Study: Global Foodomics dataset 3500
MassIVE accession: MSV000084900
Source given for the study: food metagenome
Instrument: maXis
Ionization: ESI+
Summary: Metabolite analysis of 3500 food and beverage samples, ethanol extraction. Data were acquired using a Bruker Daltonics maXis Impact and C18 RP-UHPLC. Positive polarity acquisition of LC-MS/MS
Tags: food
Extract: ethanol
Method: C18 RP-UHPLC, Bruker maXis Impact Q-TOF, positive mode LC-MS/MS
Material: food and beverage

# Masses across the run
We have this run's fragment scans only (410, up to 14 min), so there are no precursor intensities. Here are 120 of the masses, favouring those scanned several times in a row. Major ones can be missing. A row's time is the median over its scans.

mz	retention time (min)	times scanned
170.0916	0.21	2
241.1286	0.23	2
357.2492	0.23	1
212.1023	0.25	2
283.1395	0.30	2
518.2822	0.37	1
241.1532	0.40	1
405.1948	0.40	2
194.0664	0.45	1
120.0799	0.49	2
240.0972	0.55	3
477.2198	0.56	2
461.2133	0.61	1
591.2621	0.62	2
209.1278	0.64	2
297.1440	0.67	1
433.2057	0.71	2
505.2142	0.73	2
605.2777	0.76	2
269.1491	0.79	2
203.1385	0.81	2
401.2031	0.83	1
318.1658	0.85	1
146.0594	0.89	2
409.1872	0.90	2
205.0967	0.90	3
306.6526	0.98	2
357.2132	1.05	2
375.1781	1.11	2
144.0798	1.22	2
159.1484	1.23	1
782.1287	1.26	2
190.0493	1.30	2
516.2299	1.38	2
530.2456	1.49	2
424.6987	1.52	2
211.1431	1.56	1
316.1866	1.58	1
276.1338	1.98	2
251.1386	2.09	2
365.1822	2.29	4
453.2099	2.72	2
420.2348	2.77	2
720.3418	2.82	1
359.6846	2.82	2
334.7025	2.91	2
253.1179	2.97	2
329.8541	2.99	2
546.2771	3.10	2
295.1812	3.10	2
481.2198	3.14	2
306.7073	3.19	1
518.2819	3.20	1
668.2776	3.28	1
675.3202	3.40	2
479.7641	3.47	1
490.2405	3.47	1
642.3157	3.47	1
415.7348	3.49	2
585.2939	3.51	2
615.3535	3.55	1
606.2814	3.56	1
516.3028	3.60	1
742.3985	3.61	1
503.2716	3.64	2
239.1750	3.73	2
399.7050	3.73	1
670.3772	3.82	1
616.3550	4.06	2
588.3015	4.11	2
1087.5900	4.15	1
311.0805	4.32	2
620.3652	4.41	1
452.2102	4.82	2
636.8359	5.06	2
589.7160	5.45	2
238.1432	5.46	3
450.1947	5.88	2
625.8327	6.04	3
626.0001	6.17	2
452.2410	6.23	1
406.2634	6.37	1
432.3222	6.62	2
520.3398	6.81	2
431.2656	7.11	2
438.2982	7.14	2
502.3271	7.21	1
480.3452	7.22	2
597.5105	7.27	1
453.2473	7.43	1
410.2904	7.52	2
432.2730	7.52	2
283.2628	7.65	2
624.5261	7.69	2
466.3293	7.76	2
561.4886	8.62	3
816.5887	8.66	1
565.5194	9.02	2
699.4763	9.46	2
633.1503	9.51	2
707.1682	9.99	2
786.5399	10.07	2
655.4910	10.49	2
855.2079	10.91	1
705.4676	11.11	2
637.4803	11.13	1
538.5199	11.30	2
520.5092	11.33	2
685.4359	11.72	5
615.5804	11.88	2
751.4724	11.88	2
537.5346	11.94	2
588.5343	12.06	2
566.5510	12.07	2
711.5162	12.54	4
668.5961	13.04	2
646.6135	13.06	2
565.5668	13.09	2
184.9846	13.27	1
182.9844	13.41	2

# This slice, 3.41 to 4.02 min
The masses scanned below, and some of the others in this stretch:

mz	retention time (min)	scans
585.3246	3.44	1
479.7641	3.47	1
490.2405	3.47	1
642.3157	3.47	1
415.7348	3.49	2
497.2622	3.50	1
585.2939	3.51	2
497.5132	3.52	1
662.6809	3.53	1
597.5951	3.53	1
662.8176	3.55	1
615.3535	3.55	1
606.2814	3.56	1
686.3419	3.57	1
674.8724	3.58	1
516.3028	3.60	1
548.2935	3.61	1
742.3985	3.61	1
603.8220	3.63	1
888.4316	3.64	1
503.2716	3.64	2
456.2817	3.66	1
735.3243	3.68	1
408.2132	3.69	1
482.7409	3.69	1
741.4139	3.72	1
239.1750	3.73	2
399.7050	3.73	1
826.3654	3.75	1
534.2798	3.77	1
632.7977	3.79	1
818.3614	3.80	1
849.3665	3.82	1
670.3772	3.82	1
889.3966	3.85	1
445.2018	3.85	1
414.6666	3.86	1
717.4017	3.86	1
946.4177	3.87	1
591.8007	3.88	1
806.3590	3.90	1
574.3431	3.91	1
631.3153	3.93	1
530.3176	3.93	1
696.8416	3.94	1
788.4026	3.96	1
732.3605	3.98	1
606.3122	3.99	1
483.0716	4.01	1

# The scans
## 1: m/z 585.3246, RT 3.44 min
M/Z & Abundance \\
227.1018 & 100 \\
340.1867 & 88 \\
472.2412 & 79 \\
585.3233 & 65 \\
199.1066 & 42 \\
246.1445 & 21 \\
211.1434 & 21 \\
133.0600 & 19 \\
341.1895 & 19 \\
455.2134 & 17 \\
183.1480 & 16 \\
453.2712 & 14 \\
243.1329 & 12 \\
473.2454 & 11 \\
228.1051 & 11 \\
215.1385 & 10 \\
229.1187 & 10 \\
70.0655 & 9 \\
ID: Ion C26H45N6O9+, likely [M+H]+ of C26H44N6O9; structure open.
Assigned peaks: 70.0655 C4H8N+ | 133.0600 C4H9N2O3+ | 183.1480 C10H19N2O+ | 199.1066 C9H15N2O3+ | 211.1434 C11H19N2O2+ | 215.1385 C10H19N2O3+ | 227.1018 C10H15N2O4+ | 229.1187 C11H13N6+ | 243.1329 C11H19N2O4+ | 246.1445 C10H20N3O4+ | 472.2412 C25H34N3O6+ | 585.3233 C26H45N6O9+ precursor
Structure candidates for C26H44N6O9 [M+H]+, most likely first: 0.11 CCC(C)C(N)C(=O)N1CCCC1C(=O)NC(CCC(=O)O)C(=O)NC(C(=O)NC(CC(N)=O)C(=O)O)C(C)CC (in silico) | 0.04 CCC(C)C(N)C(=O)N1CCCC1C(=O)NC(CCC(=O)O)C(=O)NC(CC(C)C)C(=O)NC(CC(N)=O)C(=O)O (in silico) | 0.85 not listed

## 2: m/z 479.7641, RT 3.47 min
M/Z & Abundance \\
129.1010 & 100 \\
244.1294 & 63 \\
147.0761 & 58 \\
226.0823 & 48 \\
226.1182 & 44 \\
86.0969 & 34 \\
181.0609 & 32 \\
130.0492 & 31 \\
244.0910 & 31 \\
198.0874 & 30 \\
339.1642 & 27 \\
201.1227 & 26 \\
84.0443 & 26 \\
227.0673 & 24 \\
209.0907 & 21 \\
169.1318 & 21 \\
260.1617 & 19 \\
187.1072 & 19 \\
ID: By mass alone: 147.0761 C5H11N2O3+, 130.0492 C5H8NO3+, 84.0443 C4H6NO+.

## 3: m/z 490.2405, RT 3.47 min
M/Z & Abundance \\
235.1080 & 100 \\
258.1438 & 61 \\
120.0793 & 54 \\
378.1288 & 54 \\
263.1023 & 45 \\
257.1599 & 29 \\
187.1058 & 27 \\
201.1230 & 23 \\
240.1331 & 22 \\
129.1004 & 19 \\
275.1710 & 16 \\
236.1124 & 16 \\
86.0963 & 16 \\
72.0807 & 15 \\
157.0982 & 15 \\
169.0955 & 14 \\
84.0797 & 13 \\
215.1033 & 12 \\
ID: By mass alone: 86.0963 C5H12N+, 84.0797 C5H10N+, 72.0807 C4H10N+.

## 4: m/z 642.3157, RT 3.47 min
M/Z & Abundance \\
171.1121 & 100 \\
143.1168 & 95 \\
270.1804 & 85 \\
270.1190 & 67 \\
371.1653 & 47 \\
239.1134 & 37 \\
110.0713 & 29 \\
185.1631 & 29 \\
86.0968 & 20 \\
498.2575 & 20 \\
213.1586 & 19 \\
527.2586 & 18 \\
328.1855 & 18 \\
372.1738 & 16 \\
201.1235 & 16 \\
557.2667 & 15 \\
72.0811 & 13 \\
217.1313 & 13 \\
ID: By mass alone: 171.1121 C8H15N2O2+, 86.0968 C5H12N+, 72.0811 C4H10N+.

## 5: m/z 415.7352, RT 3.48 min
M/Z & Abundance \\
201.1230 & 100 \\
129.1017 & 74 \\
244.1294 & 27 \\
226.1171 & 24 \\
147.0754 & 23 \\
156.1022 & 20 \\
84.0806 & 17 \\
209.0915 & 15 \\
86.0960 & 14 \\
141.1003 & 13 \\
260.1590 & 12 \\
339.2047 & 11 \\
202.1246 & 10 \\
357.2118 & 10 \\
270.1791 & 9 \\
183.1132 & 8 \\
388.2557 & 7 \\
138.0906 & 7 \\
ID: By mass alone: 147.0754 C5H11N2O3+, 138.0906 C8H12NO+, 129.1017 C6H13N2O+, 86.0960 C5H12N+, 84.0806 C5H10N+.

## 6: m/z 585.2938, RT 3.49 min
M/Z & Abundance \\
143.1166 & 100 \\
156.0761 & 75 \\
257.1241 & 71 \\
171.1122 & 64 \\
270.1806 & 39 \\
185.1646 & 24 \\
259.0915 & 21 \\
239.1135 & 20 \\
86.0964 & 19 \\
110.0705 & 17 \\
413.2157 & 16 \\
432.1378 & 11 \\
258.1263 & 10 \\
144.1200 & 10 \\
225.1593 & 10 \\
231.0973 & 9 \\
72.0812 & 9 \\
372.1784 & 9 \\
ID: By mass alone: 171.1122 C8H15N2O2+, 156.0761 C6H10N3O2+, 110.0705 C5H8N3+, 86.0964 C5H12N+, 72.0812 C4H10N+.

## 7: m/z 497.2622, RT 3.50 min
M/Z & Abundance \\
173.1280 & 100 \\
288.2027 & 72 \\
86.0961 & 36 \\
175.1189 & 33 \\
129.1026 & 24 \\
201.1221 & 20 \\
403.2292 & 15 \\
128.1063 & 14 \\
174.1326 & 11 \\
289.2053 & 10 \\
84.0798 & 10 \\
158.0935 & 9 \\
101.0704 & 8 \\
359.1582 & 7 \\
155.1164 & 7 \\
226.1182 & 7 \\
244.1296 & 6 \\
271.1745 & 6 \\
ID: By mass alone: 173.1280 C8H17N2O2+, 101.0704 C4H9N2O+, 86.0961 C5H12N+, 84.0798 C5H10N+.

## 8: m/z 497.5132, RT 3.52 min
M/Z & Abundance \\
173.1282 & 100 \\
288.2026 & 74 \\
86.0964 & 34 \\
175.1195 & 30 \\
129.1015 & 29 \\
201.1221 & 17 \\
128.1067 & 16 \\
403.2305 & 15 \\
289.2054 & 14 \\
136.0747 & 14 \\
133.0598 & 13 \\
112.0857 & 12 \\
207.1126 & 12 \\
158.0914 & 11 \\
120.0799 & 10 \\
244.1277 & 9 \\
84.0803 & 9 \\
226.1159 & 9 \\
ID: By mass alone: 158.0914 C6H12N3O2+, 128.1067 C7H14NO+, 120.0799 C8H10N+, 86.0964 C5H12N+, 84.0803 C5H10N+.

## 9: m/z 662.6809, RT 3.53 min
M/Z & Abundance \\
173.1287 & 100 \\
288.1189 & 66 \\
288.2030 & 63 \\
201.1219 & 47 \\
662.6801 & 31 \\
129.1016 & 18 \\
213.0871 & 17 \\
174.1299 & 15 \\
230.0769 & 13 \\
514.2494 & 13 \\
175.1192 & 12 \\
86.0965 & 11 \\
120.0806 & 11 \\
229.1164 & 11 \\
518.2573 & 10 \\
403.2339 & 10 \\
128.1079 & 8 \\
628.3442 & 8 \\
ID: By mass alone: 129.1016 C6H13N2O+, 120.0806 C8H10N+, 86.0965 C5H12N+.

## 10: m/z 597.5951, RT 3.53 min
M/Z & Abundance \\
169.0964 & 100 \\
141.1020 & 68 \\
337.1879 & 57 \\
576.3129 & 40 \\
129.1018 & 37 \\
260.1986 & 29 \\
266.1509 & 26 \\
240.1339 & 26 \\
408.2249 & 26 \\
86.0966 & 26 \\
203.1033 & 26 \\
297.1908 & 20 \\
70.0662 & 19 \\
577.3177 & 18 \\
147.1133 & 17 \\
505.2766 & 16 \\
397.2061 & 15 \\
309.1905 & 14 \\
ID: By mass alone: 169.0964 C8H13N2O2+, 141.1020 C7H13N2O+, 129.1018 C6H13N2O+, 86.0966 C5H12N+.

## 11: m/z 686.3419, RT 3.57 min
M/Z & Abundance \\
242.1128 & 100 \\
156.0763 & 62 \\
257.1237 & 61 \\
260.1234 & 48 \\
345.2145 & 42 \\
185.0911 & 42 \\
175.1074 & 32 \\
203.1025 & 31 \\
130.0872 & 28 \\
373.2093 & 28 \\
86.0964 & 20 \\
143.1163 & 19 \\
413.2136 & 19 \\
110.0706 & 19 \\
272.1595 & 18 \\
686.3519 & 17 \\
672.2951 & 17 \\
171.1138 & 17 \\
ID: By mass alone: 156.0763 C6H10N3O2+, 110.0706 C5H8N3+, 86.0964 C5H12N+.

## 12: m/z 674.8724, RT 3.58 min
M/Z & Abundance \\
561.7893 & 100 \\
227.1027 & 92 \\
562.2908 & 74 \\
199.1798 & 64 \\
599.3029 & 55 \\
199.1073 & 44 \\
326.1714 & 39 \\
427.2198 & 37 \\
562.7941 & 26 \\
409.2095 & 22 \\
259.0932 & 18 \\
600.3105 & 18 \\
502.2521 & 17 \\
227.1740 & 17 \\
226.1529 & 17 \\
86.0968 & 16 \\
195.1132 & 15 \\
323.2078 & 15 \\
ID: By mass alone: 86.0968 C5H12N+.

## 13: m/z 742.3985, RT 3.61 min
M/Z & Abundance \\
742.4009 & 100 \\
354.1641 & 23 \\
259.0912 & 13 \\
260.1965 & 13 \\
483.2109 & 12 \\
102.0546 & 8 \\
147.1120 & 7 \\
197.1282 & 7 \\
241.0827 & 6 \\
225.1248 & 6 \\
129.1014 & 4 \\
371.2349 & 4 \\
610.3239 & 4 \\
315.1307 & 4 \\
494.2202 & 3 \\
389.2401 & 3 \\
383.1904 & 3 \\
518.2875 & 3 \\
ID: By mass alone: 147.1120 C6H15N2O2+, 102.0546 C4H8NO2+.

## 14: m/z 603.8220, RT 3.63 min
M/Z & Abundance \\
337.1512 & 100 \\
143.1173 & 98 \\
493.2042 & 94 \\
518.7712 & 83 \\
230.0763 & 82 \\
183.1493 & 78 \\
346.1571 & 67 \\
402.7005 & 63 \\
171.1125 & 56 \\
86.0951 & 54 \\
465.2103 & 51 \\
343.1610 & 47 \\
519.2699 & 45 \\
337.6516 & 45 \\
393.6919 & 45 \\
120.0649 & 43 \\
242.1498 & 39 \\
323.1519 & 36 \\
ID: By mass alone: 171.1125 C8H15N2O2+, 143.1173 C7H15N2O+, 120.0649 C4H10NO3+.

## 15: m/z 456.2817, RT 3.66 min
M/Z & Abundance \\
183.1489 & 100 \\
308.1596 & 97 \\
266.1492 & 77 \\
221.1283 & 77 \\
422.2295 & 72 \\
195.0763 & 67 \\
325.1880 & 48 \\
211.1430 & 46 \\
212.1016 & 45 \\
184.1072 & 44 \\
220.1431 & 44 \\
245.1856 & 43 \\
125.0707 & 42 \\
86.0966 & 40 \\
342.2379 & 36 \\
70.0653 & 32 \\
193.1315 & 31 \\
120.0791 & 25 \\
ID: Ion C21H38N5O6+, likely [M+H]+ of C21H37N5O6; structure open.
Assigned peaks: 70.0653 C4H8N+ | 86.0966 C5H12N+ | 125.0707 C6H9N2O+ | 183.1489 C10H19N2O+ | 184.1072 C8H14N3O2+ | 193.1315 C9H15N5+• | 195.0763 C9H11N2O3+ | 211.1430 C11H19N2O2+ | 212.1016 C9H14N3O3+ | 220.1431 C12H18N3O+ | 221.1283 C12H17N2O2+ | 245.1856 C12H25N2O3+ | 266.1492 C13H20N3O3+ | 308.1596 C15H22N3O4+ | 342.2379 C17H32N3O4+
Structure candidates for C21H37N5O6 [M+H]+, most likely first: 0.06 CC(C)CC(NC(=O)C(CC(C)C)NC(=O)C1CCCN1C(=O)C(N)CC(N)=O)C(=O)O (in silico) | 0.04 CCC(C)C(NC(=O)C(CC(C)C)NC(=O)C1CCCN1C(=O)C(N)CC(N)=O)C(=O)O (in silico) | 0.03 CCC(C)C(NC(=O)C1CCCN1C(=O)C(N)CC(N)=O)C(=O)NC(CC(C)C)C(=O)O (in silico) | 0.87 not listed

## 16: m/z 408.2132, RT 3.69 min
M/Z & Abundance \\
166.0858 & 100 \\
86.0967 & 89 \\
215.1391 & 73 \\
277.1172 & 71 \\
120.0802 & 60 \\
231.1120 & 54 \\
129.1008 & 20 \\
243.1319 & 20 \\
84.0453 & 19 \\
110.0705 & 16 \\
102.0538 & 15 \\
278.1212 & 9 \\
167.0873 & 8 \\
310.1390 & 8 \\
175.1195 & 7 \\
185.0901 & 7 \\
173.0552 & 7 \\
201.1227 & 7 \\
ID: Ion C20H30N3O6+, likely [M+H]+ of C20H29N3O6; structure open.
Assigned peaks: 86.0967 C5H12N+ | 102.0538 C4H8NO2+ | 110.0705 C5H8N3+ | 120.0802 C8H10N+ | 129.1008 C6H13N2O+ | 166.0858 C9H12NO2+ | 173.0552 C6H9N2O4+ | 201.1227 C9H17N2O3+ | 215.1391 C10H19N2O3+ | 231.1120 C13H15N2O2+ | 243.1319 C11H19N2O4+ | 277.1172 C14H17N2O4+ | 310.1390 C14H20N3O5+
Structure candidates for C20H29N3O6 [M+H]+, most likely first: 0.17 Ile-Glu-Phe, CCC(C)C(N)C(=O)NC(CCC(=O)O)C(=O)NC(Cc1ccccc1)C(=O)O | 0.13 Leu-Glu-Phe, CC(C)CC(N)C(=O)NC(CCC(=O)O)C(=O)NC(Cc1ccccc1)C(=O)O | 0.70 not listed

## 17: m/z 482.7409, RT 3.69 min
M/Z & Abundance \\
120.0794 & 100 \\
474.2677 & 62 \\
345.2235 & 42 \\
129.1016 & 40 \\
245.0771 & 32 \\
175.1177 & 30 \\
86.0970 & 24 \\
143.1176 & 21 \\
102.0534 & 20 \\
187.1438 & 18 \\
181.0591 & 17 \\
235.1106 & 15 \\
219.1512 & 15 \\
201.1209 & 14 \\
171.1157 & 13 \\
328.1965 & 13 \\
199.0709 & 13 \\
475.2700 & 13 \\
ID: By mass alone: 171.1157 C13H15+, 143.1176 C7H15N2O+, 129.1016 C6H13N2O+.

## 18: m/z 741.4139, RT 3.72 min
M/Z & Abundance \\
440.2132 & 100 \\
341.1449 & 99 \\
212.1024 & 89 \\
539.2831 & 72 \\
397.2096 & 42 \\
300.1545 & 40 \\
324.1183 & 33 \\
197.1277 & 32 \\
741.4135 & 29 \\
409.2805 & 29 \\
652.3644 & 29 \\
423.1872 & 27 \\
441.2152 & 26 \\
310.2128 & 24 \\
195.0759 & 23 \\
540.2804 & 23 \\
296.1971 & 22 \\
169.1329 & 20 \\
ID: By mass alone: 169.1329 C9H17N2O+.

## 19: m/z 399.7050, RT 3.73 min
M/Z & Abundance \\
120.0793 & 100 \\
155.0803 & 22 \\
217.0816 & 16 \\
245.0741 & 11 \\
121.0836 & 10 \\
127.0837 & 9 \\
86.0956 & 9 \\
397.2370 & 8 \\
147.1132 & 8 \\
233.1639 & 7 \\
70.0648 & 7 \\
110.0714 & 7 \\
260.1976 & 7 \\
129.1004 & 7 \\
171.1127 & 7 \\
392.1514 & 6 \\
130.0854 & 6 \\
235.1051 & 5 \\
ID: By mass alone: 86.0956 C5H12N+, 70.0648 C4H8N+.

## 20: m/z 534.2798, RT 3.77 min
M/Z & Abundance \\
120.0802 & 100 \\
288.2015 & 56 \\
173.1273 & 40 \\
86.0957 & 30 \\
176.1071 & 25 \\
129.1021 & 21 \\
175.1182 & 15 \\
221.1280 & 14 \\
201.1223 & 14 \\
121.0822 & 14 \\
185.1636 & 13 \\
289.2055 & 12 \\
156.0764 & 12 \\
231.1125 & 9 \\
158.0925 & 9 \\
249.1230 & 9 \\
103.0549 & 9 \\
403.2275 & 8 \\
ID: By mass alone: 129.1021 C6H13N2O+, 120.0802 C8H10N+, 86.0957 C5H12N+.

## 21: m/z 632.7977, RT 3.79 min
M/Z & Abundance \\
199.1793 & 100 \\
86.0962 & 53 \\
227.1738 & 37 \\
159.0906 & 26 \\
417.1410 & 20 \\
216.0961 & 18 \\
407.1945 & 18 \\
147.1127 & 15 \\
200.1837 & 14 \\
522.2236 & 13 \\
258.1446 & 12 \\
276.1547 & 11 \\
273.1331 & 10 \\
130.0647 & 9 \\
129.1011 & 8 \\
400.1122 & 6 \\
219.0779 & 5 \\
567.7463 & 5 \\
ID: By mass alone: 159.0906 C10H11N2+, 147.1127 C6H15N2O2+, 130.0647 C9H8N+, 86.0962 C5H12N+.

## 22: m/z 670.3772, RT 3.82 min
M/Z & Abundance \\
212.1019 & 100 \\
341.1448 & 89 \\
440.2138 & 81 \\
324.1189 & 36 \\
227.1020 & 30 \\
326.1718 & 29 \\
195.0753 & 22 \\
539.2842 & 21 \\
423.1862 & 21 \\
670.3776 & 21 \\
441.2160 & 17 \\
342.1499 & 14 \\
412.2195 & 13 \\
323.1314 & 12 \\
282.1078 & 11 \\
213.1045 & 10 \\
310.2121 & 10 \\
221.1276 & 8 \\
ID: Tentative composition C30H52N7O10+.
Assigned peaks: 195.0753 C9H11N2O3+ | 212.1019 C9H14N3O3+ | 221.1276 C12H17N2O2+ | 227.1020 C10H15N2O4+ | 310.2121 C16H28N3O3+ | 323.1314 C13H23O9+ | 326.1718 C16H20N7O+ | 341.1448 C14H21N4O6+ | 412.2195 C20H32N2O7+• | 423.1862 C19H27N4O7+ | 670.3776 C30H52N7O10+ precursor

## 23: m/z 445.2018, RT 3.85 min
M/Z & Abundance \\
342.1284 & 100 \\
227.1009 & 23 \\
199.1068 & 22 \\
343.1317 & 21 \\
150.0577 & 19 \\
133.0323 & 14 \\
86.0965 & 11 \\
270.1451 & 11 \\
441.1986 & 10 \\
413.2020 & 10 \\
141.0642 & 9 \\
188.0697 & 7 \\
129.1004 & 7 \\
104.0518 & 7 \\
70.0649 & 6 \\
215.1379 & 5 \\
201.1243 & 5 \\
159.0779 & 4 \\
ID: By mass alone: 86.0965 C5H12N+, 70.0649 C4H8N+.

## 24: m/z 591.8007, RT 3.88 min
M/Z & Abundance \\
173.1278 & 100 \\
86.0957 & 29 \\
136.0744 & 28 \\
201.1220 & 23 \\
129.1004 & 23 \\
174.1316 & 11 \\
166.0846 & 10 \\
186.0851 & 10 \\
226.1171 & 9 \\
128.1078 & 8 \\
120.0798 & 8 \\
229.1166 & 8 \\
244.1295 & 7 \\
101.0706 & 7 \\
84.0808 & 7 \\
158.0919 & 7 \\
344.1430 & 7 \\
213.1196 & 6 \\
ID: By mass alone: 173.1278 C8H17N2O2+, 158.0919 C6H12N3O2+, 120.0798 C8H10N+, 101.0706 C4H9N2O+, 86.0957 C5H12N+, 84.0808 C5H10N+.

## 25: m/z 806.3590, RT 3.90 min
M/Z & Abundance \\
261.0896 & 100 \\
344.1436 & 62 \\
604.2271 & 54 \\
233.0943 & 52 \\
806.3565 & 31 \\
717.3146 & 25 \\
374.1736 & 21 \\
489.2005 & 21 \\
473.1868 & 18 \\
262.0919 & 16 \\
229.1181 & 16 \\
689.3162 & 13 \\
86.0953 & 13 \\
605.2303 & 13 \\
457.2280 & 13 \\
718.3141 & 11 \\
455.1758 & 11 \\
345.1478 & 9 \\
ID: Tentative composition C33H56N7O14S+.
Assigned peaks: 86.0953 C5H12N+ | 604.2271 C24H38N5O11S+ | 689.3162 C29H49N6O11S+ | 718.3141 C30H50N6O12S+• | 806.3565 C33H56N7O14S+ precursor

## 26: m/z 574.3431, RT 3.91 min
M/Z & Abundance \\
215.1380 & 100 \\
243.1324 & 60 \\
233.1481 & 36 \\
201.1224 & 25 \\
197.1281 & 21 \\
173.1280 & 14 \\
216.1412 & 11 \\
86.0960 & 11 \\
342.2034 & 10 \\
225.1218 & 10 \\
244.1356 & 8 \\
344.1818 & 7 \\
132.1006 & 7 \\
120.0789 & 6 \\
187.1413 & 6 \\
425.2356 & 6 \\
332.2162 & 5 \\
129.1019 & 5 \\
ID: By mass alone: 173.1280 C8H17N2O2+, 86.0960 C5H12N+.

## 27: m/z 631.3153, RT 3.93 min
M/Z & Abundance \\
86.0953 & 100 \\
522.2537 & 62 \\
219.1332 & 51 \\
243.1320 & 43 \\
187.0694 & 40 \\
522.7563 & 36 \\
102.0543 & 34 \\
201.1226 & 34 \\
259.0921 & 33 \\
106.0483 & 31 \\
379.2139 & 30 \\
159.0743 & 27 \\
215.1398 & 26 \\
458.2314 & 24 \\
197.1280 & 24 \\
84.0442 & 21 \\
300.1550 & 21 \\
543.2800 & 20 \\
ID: By mass alone: 102.0543 C4H8NO2+, 84.0442 C4H6NO+.

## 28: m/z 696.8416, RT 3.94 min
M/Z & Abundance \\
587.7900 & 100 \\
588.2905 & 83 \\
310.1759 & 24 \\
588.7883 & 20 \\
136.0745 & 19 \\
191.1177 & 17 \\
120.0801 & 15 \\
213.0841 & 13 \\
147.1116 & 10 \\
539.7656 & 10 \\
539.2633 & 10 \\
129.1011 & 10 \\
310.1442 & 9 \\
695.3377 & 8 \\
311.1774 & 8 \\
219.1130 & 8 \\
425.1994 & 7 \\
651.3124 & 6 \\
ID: By mass alone: 147.1116 C6H15N2O2+, 120.0801 C8H10N+.

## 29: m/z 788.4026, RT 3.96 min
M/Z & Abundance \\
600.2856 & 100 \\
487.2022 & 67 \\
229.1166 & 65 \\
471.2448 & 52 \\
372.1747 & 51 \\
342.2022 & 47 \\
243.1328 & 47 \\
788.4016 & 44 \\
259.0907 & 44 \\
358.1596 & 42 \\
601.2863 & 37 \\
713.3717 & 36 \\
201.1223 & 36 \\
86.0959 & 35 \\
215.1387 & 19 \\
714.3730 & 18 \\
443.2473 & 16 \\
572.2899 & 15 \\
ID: Ion C34H58N7O14+, likely [M+H]+ of C34H57N7O14; structure open.
Assigned peaks: 86.0959 C5H12N+ | 201.1223 C9H17N2O3+ | 215.1387 C10H19N2O3+ | 229.1166 C10H17N2O4+ | 243.1328 C11H19N2O4+ | 259.0907 C10H15N2O6+ | 600.2856 C26H42N5O11+ | 713.3717 C32H53N6O12+ | 788.4016 C34H58N7O14+ precursor

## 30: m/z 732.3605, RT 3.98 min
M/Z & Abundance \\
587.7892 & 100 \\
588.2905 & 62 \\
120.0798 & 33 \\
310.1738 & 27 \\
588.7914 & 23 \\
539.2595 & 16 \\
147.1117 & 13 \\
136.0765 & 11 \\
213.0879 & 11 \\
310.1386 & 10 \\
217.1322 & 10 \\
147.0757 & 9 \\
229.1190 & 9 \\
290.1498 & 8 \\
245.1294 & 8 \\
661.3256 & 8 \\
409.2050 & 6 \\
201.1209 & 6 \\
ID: By mass alone: 147.1117 C6H15N2O2+, 147.0757 C5H11N2O3+, 120.0798 C8H10N+.

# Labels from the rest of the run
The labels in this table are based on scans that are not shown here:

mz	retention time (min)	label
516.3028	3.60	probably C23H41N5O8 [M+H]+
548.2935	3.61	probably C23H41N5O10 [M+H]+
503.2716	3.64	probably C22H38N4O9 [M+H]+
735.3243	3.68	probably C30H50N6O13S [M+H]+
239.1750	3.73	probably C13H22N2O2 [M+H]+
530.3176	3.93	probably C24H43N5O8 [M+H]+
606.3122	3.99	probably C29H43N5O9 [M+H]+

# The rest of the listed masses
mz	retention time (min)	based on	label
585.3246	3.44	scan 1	probably C26H44N6O9 [M+H]+
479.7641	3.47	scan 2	unassigned
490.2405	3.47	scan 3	unassigned
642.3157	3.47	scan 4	unassigned
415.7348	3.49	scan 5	unassigned
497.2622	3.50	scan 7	unassigned
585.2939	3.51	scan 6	unassigned
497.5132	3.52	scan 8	unassigned
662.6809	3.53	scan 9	unassigned
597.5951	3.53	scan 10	unassigned
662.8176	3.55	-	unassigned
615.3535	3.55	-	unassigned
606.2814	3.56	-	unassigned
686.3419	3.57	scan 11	unassigned
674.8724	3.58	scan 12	unassigned
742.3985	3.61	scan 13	unassigned
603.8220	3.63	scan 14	unassigned
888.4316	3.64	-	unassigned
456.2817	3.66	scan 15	probably C21H37N5O6 [M+H]+
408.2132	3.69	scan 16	probably C20H29N3O6 [M+H]+
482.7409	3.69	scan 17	unassigned
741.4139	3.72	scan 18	unassigned
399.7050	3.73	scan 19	unassigned
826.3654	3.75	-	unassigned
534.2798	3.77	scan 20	unassigned
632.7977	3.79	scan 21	unassigned
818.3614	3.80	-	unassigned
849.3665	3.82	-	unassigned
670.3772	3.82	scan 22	tentatively C30H52N7O10+
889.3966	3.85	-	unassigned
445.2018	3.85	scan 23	unassigned
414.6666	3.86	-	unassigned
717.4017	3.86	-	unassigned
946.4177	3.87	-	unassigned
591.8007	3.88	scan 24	unassigned
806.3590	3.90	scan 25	tentatively C33H56N7O14S+
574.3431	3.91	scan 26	unassigned
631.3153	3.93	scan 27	unassigned
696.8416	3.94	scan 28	unassigned
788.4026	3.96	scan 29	probably C34H57N7O14 [M+H]+
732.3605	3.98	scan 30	unassigned
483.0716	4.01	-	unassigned